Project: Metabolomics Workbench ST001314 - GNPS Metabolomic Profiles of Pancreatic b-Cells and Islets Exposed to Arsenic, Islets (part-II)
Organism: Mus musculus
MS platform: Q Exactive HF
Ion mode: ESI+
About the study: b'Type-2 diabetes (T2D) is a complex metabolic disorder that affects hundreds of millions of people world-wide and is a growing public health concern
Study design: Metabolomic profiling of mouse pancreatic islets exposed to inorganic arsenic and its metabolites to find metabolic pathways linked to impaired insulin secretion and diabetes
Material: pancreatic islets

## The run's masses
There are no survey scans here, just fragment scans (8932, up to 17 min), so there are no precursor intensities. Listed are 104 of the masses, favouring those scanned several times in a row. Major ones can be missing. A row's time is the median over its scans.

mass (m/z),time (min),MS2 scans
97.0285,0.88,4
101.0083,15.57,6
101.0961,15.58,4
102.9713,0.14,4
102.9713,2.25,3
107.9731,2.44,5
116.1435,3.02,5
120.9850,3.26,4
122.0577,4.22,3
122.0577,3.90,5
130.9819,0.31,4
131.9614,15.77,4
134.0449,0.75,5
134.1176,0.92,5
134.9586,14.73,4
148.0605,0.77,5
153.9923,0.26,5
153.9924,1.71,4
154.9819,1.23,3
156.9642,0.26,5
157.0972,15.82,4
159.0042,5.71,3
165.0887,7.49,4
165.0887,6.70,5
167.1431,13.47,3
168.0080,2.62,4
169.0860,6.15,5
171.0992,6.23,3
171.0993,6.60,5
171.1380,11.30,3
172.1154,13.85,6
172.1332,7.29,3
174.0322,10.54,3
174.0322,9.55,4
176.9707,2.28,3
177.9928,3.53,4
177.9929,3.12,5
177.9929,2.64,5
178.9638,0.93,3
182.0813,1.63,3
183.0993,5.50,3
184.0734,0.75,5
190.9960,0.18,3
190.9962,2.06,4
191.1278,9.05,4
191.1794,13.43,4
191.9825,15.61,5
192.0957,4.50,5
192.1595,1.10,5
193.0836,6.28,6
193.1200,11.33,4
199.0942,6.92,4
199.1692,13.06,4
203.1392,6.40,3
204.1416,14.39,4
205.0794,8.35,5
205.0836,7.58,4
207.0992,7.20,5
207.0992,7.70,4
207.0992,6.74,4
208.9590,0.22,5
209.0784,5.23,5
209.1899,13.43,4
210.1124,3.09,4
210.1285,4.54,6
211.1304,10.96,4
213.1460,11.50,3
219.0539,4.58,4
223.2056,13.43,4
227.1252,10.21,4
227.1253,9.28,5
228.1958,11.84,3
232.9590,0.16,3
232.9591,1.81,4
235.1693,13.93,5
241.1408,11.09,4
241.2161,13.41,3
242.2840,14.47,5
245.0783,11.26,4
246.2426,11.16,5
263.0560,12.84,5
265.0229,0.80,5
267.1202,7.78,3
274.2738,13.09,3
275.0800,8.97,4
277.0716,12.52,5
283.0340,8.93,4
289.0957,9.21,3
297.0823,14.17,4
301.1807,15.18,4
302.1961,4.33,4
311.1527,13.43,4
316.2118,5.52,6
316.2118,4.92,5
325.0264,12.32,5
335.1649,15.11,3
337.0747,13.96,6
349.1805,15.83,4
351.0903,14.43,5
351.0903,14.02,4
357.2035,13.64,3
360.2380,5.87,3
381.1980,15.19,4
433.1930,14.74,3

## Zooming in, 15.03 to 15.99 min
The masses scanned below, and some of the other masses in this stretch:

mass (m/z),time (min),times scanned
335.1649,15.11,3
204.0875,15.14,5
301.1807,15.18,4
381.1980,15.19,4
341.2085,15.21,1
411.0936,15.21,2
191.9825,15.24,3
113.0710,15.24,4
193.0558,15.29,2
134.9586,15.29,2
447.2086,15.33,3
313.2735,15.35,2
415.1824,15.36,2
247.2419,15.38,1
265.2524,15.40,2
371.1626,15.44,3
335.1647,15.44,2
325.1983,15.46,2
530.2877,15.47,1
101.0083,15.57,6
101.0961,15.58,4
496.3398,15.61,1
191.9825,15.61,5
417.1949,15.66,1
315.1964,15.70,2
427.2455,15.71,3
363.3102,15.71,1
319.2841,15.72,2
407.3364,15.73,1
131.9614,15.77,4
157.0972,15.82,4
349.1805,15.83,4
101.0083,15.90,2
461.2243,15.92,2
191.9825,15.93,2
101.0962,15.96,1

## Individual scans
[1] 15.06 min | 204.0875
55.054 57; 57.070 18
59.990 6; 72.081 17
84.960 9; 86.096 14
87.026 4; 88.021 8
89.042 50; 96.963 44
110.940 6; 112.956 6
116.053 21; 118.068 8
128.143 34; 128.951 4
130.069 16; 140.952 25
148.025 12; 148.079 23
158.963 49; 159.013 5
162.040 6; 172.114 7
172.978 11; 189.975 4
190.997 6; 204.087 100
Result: The ion is C9H18NS2+. Another ion of the same compound would help confirm this.
Fragment ions: 204.087 C9H18NS2+ precursor; 172.114 C9H18NS+ (loss of S); 162.040 C6H12NS2+ (loss of C3H6); 148.025 C5H10NS2+ (loss of C4H8); 130.069 C6H12NS+ (loss of C3H6S); 128.143 C8H18N+ (loss of CS2); 118.068 C5H12NS+ (loss of C4H6S); 116.053 C5H10NS+ (loss of C4H8S); 89.042 C4H9S+ (loss of C5H9NS); 88.021 C3H6NS+ (loss of C6H12S); 87.026 C4H7S+ (loss of C5H11NS); 86.096 C5H12N+ (loss of C4H6S2); 72.081 C4H10N+ (loss of C5H8S2); 59.990 CH2NS+ (loss of C8H16S); 57.070 C4H9+ (loss of C5H9NS2); 55.054 C4H7+ (loss of C5H11NS2)

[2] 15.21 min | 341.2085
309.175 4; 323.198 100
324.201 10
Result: C20H30NaO3+; most likely C20H30O3 as [M+Na]+. No structure assigned.
Fragment ions: 323.198 C20H28NaO2+ (loss of H2O)
Possible structures for C20H30O3 [M+Na]+ (probability): 12-Hydroxyabietic acid, CC(C)C1=CC2=CCC3C(C)(C(=O)O)CCCC3(C)C2CC1O: 6%; (Ent-7alpha)-7-Hydroxy-8(14),15-pimaradien-19-oic acid, C=CC1(C)C=C2C(O)CC3C(C)(C(=O)O)CCCC3(C)C2CC1: 6%; none of these: 88%

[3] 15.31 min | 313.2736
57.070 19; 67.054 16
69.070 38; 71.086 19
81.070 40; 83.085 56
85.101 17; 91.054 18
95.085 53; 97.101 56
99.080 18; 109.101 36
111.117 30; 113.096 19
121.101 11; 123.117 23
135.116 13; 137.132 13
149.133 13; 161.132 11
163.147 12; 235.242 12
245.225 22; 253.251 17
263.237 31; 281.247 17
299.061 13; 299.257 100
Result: The ion is C19H37O3+. Class: Fatty Acyls.
Fragment ions: 299.257 C18H35O3+ (loss of CH2); 281.247 C18H33O2+ (loss of CH4O); 263.237 C18H31O+; 253.251 C17H33O+ (loss of C2H4O2); 245.225 C18H29+; 235.242 C17H31+ (loss of C2H6O3); 163.147 C12H19+; 161.132 C12H17+; 149.133 C11H17+; 137.132 C10H17+ (loss of C9H20O3); 135.116 C10H15+; 123.117 C9H15+ (loss of C10H22O3); 121.101 C9H13+; 113.096 C7H13O+; 111.117 C8H15+; 109.101 C8H13+; 99.080 C6H11O+; 97.101 C7H13+; 95.085 C7H11+; 91.054 C7H7+; 85.101 C6H13+; 83.085 C6H11+; 81.070 C6H9+; 71.086 C5H11+; 69.070 C5H9+; 67.054 C5H7+; 57.070 C4H9+

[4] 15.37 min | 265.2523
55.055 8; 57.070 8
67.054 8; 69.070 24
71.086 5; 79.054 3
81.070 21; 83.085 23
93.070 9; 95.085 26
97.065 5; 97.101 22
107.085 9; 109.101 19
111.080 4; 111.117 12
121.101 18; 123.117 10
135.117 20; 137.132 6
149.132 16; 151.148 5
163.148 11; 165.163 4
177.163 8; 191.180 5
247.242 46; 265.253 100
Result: The ion is C18H33O+. Class: Fatty Acyls.
Fragment ions: 265.253 C18H33O+ precursor; 247.242 C18H31+ (loss of H2O); 191.180 C14H23+ (loss of C4H10O); 177.163 C13H21+ (loss of C5H12O); 165.163 C12H21+ (loss of C6H12O); 163.148 C12H19+ (loss of C6H14O); 151.148 C11H19+ (loss of C7H14O); 149.132 C11H17+ (loss of C7H16O); 137.132 C10H17+ (loss of C8H16O); 135.117 C10H15+ (loss of C8H18O); 123.117 C9H15+ (loss of C9H18O); 121.101 C9H13+ (loss of C9H20O); 111.117 C8H15+ (loss of C10H18O); 111.080 C7H11O+ (loss of C11H22); 109.101 C8H13+ (loss of C10H20O); 107.085 C8H11+ (loss of C10H22O); 97.101 C7H13+ (loss of C11H20O); 97.065 C6H9O+ (loss of C12H24); 95.085 C7H11+ (loss of C11H22O); 93.070 C7H9+ (loss of C11H24O); 83.085 C6H11+ (loss of C12H22O); 81.070 C6H9+ (loss of C12H24O); 79.054 C6H7+ (loss of C12H26O); 71.086 C5H11+ (loss of C13H22O); 69.070 C5H9+ (loss of C13H24O); 67.054 C5H7+ (loss of C13H26O); 57.070 C4H9+; 55.055 C4H7+

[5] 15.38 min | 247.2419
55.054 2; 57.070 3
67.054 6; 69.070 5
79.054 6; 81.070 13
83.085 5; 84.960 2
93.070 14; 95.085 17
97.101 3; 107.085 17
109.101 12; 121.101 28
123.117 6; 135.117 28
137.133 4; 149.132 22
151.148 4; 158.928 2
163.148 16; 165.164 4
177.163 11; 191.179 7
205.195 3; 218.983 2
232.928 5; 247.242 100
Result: The ion is C18H31+.
Fragment ions: 247.242 C18H31+ precursor; 205.195 C15H25+ (loss of C3H6); 191.179 C14H23+ (loss of C4H8); 177.163 C13H21+ (loss of C5H10); 165.164 C12H21+ (loss of C6H10); 163.148 C12H19+ (loss of C6H12); 151.148 C11H19+ (loss of C7H12); 149.132 C11H17+ (loss of C7H14); 137.133 C10H17+ (loss of C8H14); 135.117 C10H15+ (loss of C8H16); 123.117 C9H15+ (loss of C9H16); 121.101 C9H13+ (loss of C9H18); 109.101 C8H13+ (loss of C10H18); 107.085 C8H11+ (loss of C10H20); 97.101 C7H13+ (loss of C11H18); 95.085 C7H11+ (loss of C11H20); 93.070 C7H9+ (loss of C11H22); 83.085 C6H11+ (loss of C12H20); 81.070 C6H9+ (loss of C12H22); 79.054 C6H7+ (loss of C12H24); 69.070 C5H9+ (loss of C13H22); 67.054 C5H7+ (loss of C13H24); 57.070 C4H9+ (loss of C14H22); 55.054 C4H7+ (loss of C14H24)

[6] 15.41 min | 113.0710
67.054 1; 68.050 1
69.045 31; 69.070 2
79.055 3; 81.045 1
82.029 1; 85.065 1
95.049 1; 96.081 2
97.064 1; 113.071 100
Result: The ion is C5H9N2O+. Possibly formed in the source.
Fragment ions: 113.071 C5H9N2O+ precursor; 82.029 C4H4NO+ (loss of CH5N); 81.045 C4H5N2+ (loss of CH4O); 69.045 C3H5N2+ (loss of C2H4O); 68.050 C4H6N+ (loss of CH3NO)

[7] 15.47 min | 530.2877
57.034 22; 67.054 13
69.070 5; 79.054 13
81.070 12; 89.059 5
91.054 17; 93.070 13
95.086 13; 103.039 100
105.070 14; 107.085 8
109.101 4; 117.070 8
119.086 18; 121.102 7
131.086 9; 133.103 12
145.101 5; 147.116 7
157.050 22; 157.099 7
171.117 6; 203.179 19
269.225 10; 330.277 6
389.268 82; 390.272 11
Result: The ion is C26H45NO8P+. Class: Glycerophospholipids.
Fragment ions: 389.268 C24H37O4+ (loss of C2H8NO4P); 269.225 C20H29+; 203.179 C15H23+; 171.117 C13H15+; 157.050 C7H9O4+; 147.116 C11H15+; 145.101 C11H13+; 131.086 C10H11+; 121.102 C9H13+; 119.086 C9H11+; 117.070 C9H9+; 109.101 C8H13+; 107.085 C8H11+; 105.070 C8H9+; 103.039 C4H7O3+; 95.086 C7H11+; 93.070 C7H9+; 91.054 C7H7+; 89.059 C4H9O2+; 81.070 C6H9+; 79.054 C6H7+; 69.070 C5H9+; 67.054 C5H7+; 57.034 C3H5O+

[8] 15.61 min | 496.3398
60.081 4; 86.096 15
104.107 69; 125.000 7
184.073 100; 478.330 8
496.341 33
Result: LPC 16:0, C24H50NO7P, [M+H]+; lysophosphatidylcholine by its class-specific fragments. The spectrum gives chain length, not branching or attachment site.
Fragment ions: 496.341 C24H51NO7P+ precursor; 184.073 C5H15NO4P+; 125.000 C2H6O4P+; 104.107 C5H14NO+; 86.096 C5H12N+; 60.081 C3H10N+

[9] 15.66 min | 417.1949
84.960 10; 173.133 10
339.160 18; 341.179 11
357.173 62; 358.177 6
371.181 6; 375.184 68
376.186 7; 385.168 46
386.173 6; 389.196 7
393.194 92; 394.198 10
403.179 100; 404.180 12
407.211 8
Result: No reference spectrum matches. No formula scored well. Losses from the precursor: CH4O to 385.168, C2H2O to 375.184, C2H4O2 to 357.173.

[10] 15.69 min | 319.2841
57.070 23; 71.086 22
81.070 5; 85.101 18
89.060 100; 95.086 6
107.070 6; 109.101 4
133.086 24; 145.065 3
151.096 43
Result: Neutral formula C18H38O4 ([M+H]+); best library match Triethylene Glycol Monododecyl Ether, SMILES CCCCCCCCCCCCOCCOCCOCCO. Chain isomers are possible.
Fragment ions: 151.096 C6H15O4+ (loss of C12H24); 107.070 C4H11O3+; 85.101 C6H13+; 71.086 C5H11+; 57.070 C4H9+

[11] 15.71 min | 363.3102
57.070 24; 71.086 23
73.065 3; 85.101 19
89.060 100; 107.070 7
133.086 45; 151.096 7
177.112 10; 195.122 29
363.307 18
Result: [M+H]+, C20H42O5, CCCCCCCCCCCCOCCOCCOCCOCCO, 3,6,9,12-Tetraoxatetracosan-1-ol [level 2] Chain isomers are possible.
Fragment ions: 363.307 C20H43O5+ precursor; 195.122 C8H19O5+ (loss of C12H24); 151.096 C6H15O4+; 107.070 C4H11O3+; 85.101 C6H13+; 73.065 C4H9O+; 71.086 C5H11+; 57.070 C4H9+

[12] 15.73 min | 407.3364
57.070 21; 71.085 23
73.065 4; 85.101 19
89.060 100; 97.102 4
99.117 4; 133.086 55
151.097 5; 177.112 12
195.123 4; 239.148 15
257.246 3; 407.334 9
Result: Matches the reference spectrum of Laureth-5. Formula C22H46O6, ion [M+H]+, structure CCCCCCCCCCCCOCCOCCOCCOCCOCCO. The spectrum does not place double bonds or branches. (Organic oxygen compounds / Organooxygen compounds).
Fragment ions: 407.334 C22H47O6+ precursor; 239.148 C10H23O6+ (loss of C12H24); 195.123 C8H19O5+; 151.097 C6H15O4+; 99.117 C7H15+; 97.102 C7H13+; 85.101 C6H13+; 73.065 C4H9O+; 71.085 C5H11+; 57.070 C4H9+

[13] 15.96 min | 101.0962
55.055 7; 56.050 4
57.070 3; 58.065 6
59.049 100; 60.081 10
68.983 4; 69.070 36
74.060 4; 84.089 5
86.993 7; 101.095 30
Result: The ion is C6H13O+. Class: Organooxygen compounds.
Fragment ions: 101.095 C6H13O+ precursor; 69.070 C5H9+ (loss of CH4O); 59.049 C3H7O+ (loss of C3H6); 55.055 C4H7+ (loss of C2H6O)

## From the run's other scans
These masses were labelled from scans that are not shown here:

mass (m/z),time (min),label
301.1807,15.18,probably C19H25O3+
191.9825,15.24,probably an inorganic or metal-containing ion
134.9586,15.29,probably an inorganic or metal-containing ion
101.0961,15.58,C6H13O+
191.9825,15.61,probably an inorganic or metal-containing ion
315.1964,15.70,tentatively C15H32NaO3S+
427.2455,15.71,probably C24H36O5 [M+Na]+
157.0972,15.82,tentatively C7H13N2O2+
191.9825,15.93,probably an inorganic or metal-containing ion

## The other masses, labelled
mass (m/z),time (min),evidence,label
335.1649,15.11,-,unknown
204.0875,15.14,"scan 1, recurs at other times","probably C9H18NS2+ (perhaps background, or a peak's tail)"
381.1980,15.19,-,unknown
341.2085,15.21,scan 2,probably C20H30O3 [M+Na]+
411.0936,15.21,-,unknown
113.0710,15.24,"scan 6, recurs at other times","C5H9N2O+ (perhaps background, or a peak's tail)"
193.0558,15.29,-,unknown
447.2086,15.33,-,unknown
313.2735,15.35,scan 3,C19H37O3+
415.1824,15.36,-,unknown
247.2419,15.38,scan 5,C18H31+
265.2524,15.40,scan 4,C18H33O+
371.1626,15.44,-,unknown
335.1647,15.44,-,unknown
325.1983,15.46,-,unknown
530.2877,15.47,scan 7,C26H45NO8P+
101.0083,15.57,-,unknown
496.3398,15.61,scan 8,"LPC 16:0, C24H50NO7P [M+H]+"
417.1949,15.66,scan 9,unknown
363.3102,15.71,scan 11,"putatively 3,6,9,12-Tetraoxatetracosan-1-ol or an isomer, C20H42O5 [M+H]+, usually a lab contaminant"
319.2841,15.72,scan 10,"putatively Triethylene Glycol Monododecyl Ether or an isomer, C18H38O4 [M+H]+, usually a lab contaminant"
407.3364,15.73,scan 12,"putatively Laureth-5 or an isomer, C22H46O6 [M+H]+, usually a lab contaminant"
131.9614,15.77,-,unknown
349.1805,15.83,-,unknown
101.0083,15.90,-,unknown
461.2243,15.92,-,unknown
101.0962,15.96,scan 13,C6H13O+